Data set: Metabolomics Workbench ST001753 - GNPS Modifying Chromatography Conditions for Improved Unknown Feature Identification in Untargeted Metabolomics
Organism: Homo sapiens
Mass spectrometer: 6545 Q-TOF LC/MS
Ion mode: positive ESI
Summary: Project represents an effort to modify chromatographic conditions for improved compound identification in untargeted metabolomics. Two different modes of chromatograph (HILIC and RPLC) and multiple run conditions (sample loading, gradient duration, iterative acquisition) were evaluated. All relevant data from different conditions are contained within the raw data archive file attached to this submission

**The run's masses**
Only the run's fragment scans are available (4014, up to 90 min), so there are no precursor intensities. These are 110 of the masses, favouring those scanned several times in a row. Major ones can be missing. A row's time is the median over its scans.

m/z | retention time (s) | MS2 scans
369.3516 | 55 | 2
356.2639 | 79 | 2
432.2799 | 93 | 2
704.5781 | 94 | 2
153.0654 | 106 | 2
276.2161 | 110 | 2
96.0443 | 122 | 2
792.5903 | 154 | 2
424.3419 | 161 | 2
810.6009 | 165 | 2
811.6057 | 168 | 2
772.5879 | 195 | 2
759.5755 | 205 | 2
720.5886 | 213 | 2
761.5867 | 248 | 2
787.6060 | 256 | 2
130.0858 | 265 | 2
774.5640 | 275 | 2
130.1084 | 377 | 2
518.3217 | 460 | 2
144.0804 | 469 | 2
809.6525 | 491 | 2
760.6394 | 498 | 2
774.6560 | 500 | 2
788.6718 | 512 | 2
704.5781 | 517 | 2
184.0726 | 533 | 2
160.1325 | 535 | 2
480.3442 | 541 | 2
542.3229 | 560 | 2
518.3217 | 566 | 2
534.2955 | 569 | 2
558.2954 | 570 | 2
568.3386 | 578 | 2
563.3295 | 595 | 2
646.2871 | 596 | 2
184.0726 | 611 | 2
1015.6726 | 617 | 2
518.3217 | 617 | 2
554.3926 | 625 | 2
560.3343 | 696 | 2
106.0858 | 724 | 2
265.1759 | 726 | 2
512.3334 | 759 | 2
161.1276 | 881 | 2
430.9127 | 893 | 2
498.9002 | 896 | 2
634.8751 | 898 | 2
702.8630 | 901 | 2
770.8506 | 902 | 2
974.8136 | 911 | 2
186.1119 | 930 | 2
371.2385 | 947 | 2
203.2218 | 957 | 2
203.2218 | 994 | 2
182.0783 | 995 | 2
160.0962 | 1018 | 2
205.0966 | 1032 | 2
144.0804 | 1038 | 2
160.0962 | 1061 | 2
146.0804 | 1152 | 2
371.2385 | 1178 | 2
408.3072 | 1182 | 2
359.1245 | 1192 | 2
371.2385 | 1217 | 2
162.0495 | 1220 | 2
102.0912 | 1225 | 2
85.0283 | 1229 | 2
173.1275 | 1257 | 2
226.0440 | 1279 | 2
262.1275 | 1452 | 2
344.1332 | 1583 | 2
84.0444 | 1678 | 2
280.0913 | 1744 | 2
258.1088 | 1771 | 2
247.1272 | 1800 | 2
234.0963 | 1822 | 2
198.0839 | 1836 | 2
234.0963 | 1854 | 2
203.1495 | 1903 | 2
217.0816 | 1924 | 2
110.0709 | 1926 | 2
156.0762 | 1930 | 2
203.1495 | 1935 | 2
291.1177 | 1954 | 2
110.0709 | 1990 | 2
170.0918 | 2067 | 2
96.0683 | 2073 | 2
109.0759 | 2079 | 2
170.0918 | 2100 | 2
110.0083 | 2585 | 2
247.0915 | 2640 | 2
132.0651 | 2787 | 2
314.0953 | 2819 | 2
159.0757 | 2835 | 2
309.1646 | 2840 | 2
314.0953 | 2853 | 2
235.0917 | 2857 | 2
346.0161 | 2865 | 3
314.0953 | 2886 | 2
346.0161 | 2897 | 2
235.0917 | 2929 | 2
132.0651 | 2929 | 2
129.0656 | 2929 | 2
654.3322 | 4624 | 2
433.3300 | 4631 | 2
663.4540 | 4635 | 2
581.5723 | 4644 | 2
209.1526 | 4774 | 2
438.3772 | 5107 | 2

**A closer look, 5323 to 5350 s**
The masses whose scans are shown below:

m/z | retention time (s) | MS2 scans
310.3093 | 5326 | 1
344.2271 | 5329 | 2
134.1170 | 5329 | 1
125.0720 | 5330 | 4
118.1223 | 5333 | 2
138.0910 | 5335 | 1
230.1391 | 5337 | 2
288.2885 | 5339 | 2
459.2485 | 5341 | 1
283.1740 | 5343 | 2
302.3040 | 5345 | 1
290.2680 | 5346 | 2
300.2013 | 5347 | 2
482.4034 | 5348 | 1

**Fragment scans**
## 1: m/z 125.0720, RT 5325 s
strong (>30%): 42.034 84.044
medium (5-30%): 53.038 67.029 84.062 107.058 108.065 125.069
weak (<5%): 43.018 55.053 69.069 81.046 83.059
Composition C6H9N2O+; not identified further. Estimated probability 0.91.
Annotated peaks:
42.034 = C2H4N+ (C4H5NO lost)
43.018 = C2H3O+ (C4H6N2 lost)
53.038 = C4H5+ (C2H4N2O lost)
67.029 = C3H3N2+ (C3H6O lost)
69.069 = C5H9+ (CN2O lost)
84.044 = C4H6NO+ (C2H3N lost)

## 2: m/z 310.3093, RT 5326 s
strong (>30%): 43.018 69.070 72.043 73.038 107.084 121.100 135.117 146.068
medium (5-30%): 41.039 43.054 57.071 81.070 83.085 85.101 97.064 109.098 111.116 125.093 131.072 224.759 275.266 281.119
Composition C20H40NO+; not identified further. Estimated probability 0.97.
Annotated peaks:
41.039 = C3H5+
43.018 = C2H3O+
43.054 = C3H7+
69.070 = C5H9+
81.070 = C6H9+
83.085 = C6H11+
85.101 = C6H13+
97.064 = C6H9O+
111.116 = C8H15+
121.100 = C9H13+
135.117 = C10H15+

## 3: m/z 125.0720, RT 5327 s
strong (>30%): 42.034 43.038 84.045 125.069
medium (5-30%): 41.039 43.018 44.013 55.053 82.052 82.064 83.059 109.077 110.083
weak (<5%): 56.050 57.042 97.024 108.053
Composition C6H9N2O+; not identified further. Estimated probability 0.91.
Annotated peaks:
41.039 = C3H5+ (C3H4N2O lost)
42.034 = C2H4N+ (C4H5NO lost)
43.018 = C2H3O+ (C4H6N2 lost)
44.013 = CH2NO+ (C5H7N lost)
55.053 = C4H7+ (C2H2N2O lost)
82.064 = C5H8N+ (HNCO lost)
84.045 = C4H6NO+ (C2H3N lost)

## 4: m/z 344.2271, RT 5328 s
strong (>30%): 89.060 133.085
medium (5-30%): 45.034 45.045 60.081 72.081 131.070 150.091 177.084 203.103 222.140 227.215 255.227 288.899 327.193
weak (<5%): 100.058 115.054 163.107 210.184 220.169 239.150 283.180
heptaethylene glycol, OCCOCCOCCOCCOCCOCCOCCO; C14H30O8, [M+NH4]+. No standard was run. Estimated probability 0.93. Likely class: Organooxygen compounds.
Chance of each structure for C14H30O8 [M+NH4]+:
heptaethylene glycol, OCCOCCOCCOCCOCCOCCOCCO (0.93)
none of these (0.07)
Annotated peaks:
45.034 = C2H5O+
89.060 = C4H9O2+ (*CCOCCO)
115.054 = C9H7+
131.070 = C6H11O3+
133.085 = C6H13O3+ (*CCOCCOCCO)
150.091 = C9H12NO+

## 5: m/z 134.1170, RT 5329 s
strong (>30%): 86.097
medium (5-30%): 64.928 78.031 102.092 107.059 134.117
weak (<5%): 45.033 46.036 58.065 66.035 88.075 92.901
Likely formula C6H15NO2 ([M+H]+, ion C6H16NO2+). Estimated probability 0.94.
Annotated peaks:
86.097 = C5H12N+ (CH4O2 lost)
102.092 = C5H12NO+ (CH4O lost)
134.117 = precursor

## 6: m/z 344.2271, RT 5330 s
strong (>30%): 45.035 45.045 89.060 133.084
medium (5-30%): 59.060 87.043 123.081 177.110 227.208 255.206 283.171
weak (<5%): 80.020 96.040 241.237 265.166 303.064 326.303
By mass alone: 123.081 C8H11O+, 89.060 C4H9O2+, 87.043 C4H7O2+, 59.060 C2H7N2+. Possible markers: 89.060 (polyethylene glycol unit). No formula scored well. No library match.

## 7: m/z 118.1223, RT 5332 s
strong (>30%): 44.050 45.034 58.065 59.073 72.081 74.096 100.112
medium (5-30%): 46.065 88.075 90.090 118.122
C6H15NO, seen as [M+H]+. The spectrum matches N,N-Diethylethanolamine, CCN(CC)CCO (MSI level 2). A positional isomer or stereoisomer could give the same spectrum. Compound class: Organonitrogen compounds.
Annotated peaks:
44.050 = C2H6N+ (C4H10O lost)
45.034 = C2H5O+ (C4H11N lost)
46.065 = C2H8N+ (C4H8O lost)
58.065 = C3H8N+ (C3H8O lost)
72.081 = C4H10N+ (C2H6O lost)
74.096 = C4H12N+ (C2H4O lost)
100.112 = C6H14N+ (H2O lost)
118.122 = precursor

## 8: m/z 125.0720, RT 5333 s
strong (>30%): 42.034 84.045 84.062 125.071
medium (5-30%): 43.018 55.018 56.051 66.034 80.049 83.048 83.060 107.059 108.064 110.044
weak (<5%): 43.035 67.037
Composition C6H9N2O+; not identified further. Estimated probability 0.91.
Annotated peaks:
42.034 = C2H4N+ (C4H5NO lost)
43.018 = C2H3O+ (C4H6N2 lost)
55.018 = C3H3O+ (C3H6N2 lost)
66.034 = C4H4N+ (C2H5NO lost)
80.049 = C5H6N+ (CH3NO lost)
83.048 = C5H7O+ (CH2N2 lost)
83.060 = C4H7N2+ (C2H2O lost)
84.045 = C4H6NO+ (C2H3N lost)
125.071 = precursor

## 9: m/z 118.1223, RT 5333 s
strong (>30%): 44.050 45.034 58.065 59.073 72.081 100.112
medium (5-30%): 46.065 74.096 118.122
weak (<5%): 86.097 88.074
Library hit: N,N-Diethylethanolamine; C6H15NO; [M+H]+; OCCN(CC)CC. Compound class: Organic nitrogen compounds > Organonitrogen compounds.
Annotated peaks:
44.050 = C2H6N+ (C4H10O lost)
45.034 = C2H5O+ (C4H11N lost)
46.065 = C2H8N+ (C4H8O lost)
58.065 = C3H8N+ (C3H8O lost)
72.081 = C4H10N+ (C2H6O lost)
74.096 = C4H12N+ (C2H4O lost)
100.112 = C6H14N+ (H2O lost)
118.122 = precursor

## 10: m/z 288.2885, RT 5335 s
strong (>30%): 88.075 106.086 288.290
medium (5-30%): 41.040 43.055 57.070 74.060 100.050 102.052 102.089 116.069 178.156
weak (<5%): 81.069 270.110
Composition C17H38NO2+; not identified further. Estimated probability 0.92.
Annotated peaks:
43.055 = C3H7+
57.070 = C4H9+
74.060 = C3H8NO+
81.069 = C6H9+
88.075 = C4H10NO+
106.086 = C4H12NO2+
288.290 = precursor

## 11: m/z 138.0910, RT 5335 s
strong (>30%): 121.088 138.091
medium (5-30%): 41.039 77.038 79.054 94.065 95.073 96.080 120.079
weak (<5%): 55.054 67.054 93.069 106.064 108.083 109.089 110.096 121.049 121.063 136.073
Likely formula C8H11NO ([M+H]+, ion C8H12NO+). Estimated probability 0.87.
Annotated peaks:
41.039 = C3H5+ (C5H7NO lost)
55.054 = C4H7+ (C4H5NO lost)
67.054 = C5H7+ (C3H5NO lost)
77.038 = C6H5+ (C2H7NO lost)
79.054 = C6H7+ (C2H5NO lost)
94.065 = C6H8N+ (C2H4O lost)
96.080 = C6H10N+ (C2H2O lost)
106.064 = C7H8N+ (CH4O lost)
121.088 = C8H11N+•
138.091 = precursor

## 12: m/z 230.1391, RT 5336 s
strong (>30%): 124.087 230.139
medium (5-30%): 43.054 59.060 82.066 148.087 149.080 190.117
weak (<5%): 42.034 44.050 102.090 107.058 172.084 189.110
Composition C12H16N5+; not identified further. Estimated probability 0.94. Likely class: Diazines.
Annotated peaks:
42.034 = C2H4N+
43.054 = C3H7+
59.060 = C2H7N2+
82.066 = C5H8N+
124.087 = C6H10N3+
148.087 = C8H10N3+ (C4H6N2 lost)
230.139 = precursor

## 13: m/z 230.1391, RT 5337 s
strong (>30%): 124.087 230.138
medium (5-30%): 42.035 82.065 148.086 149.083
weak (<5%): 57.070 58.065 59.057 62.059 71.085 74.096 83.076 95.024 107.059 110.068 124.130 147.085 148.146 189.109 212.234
By mass alone: 82.065 C5H8N+, 74.096 C4H12N+, 71.085 C5H11+, 62.059 C2H8NO+, 58.065 C3H8N+, 57.070 C4H9+, 42.035 C2H4N+. No formula scored well. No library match.

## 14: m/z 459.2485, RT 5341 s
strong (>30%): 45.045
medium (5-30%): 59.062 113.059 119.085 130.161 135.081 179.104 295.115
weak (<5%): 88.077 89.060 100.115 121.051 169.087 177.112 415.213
By mass alone: 135.081 C9H11O+, 119.085 C9H11+. No formula scored well. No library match.

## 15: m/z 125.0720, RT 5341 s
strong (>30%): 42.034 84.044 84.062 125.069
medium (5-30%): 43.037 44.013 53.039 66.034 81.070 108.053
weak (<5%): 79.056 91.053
Composition C6H9N2O+; not identified further. Estimated probability 0.91.
Annotated peaks:
42.034 = C2H4N+ (C4H5NO lost)
44.013 = CH2NO+ (C5H7N lost)
53.039 = C4H5+ (C2H4N2O lost)
66.034 = C4H4N+ (C2H5NO lost)
84.044 = C4H6NO+ (C2H3N lost)

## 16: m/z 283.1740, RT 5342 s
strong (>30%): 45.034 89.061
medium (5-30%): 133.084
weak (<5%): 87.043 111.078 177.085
Hexaethylene glycol, OCCOCCOCCOCCOCCOCCO; C12H26O7, [M+H]+. No standard was run. Estimated probability 0.96. Likely class: Organooxygen compounds.
Chance of each structure for C12H26O7 [M+H]+:
Hexaethylene glycol, OCCOCCOCCOCCOCCOCCO (0.96)
none of these (0.04)
Annotated peaks:
45.034 = C2H5O+
89.061 = C4H9O2+ (*CCOCCO)

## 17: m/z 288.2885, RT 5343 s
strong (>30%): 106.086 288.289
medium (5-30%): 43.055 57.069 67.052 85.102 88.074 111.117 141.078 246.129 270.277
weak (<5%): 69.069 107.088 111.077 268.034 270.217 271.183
Composition C17H38NO2+; not identified further. Estimated probability 1.00.
Annotated peaks:
43.055 = C3H7+
57.069 = C4H9+
85.102 = C6H13+
111.117 = C8H15+
270.277 = C17H36NO+ (H2O lost)
288.289 = precursor

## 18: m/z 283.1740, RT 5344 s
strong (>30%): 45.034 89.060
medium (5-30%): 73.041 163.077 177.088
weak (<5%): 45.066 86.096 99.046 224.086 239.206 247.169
Tentatively Hexaethylene glycol, OCCOCCOCCOCCOCCOCCO (C12H26O7, [M+H]+). Another ion of the same compound would help confirm this. Estimated probability 0.52.
Annotated peaks:
45.034 = C2H5O+
89.060 = C4H9O2+

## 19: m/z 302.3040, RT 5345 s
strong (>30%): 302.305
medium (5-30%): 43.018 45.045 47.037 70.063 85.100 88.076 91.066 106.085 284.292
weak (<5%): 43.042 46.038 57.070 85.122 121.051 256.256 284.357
Composition C18H40NO2+; not identified further. Estimated probability 0.97.
Annotated peaks:
43.018 = C2H3O+
57.070 = C4H9+
85.100 = C6H13+
88.076 = C4H10NO+
106.085 = C4H12NO2+
302.305 = precursor

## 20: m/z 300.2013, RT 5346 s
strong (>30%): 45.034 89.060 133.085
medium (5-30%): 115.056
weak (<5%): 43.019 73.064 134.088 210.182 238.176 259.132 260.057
Hexaethylene glycol, OCCOCCOCCOCCOCCOCCO; C12H26O7, [M+NH4]+. No standard was run. Estimated probability 0.90.
Chance of each structure for C12H26O7 [M+NH4]+:
Hexaethylene glycol, OCCOCCOCCOCCOCCOCCO (0.90)
none of these (0.10)
Annotated peaks:
45.034 = C2H5O+
73.064 = C4H9O+
89.060 = C4H9O2+ (*CCOCCO)
133.085 = C6H13O3+ (*CCOCCOCCO)

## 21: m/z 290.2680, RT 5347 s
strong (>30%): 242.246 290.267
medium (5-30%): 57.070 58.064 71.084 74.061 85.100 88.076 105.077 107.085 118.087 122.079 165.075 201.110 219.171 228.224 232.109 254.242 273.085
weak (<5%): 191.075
Tentative composition C16H36NO3+.

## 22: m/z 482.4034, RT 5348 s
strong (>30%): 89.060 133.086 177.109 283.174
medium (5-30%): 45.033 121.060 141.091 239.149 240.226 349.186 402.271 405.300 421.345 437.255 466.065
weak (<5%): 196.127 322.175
By mass alone: 141.091 C8H13O2+, 133.086 C6H13O3+, 89.060 C4H9O2+, 45.033 C2H5O+. Possible markers: 133.086 (polyethylene glycol unit), 89.060 (polyethylene glycol unit). No formula scored well. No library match.

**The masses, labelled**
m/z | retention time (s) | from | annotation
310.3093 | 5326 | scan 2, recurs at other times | C20H40NO+ (perhaps background, or a peak's tail)
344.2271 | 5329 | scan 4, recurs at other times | heptaethylene glycol, C14H30O8 [M+NH4]+, usually a lab contaminant (perhaps background, or a peak's tail)
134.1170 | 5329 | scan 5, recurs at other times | probably C6H15NO2 [M+H]+ (perhaps background, or a peak's tail)
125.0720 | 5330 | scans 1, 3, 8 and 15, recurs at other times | C6H9N2O+ (perhaps background, or a peak's tail)
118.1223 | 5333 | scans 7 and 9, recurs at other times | putatively N,N-Diethylethanolamine, C6H15NO [M+H]+, usually a lab contaminant (perhaps background, or a peak's tail)
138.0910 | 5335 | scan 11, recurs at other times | probably C8H11NO [M+H]+ (perhaps background, or a peak's tail)
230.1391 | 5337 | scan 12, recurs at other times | C12H16N5+ (perhaps background, or a peak's tail)
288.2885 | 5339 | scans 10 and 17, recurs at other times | C17H38NO2+ (perhaps background, or a peak's tail)
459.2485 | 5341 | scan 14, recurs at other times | not assigned (perhaps background, or a peak's tail)
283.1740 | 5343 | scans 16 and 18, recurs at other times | Hexaethylene glycol, C12H26O7 [M+H]+, usually a lab contaminant (perhaps background, or a peak's tail)
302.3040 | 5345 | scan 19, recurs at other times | C18H40NO2+ (perhaps background, or a peak's tail)
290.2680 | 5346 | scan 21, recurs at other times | tentatively C16H36NO3+ (perhaps background, or a peak's tail)
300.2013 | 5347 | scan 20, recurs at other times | Hexaethylene glycol, C12H26O7 [M+NH4]+, usually a lab contaminant (perhaps background, or a peak's tail)
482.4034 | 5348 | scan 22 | not assigned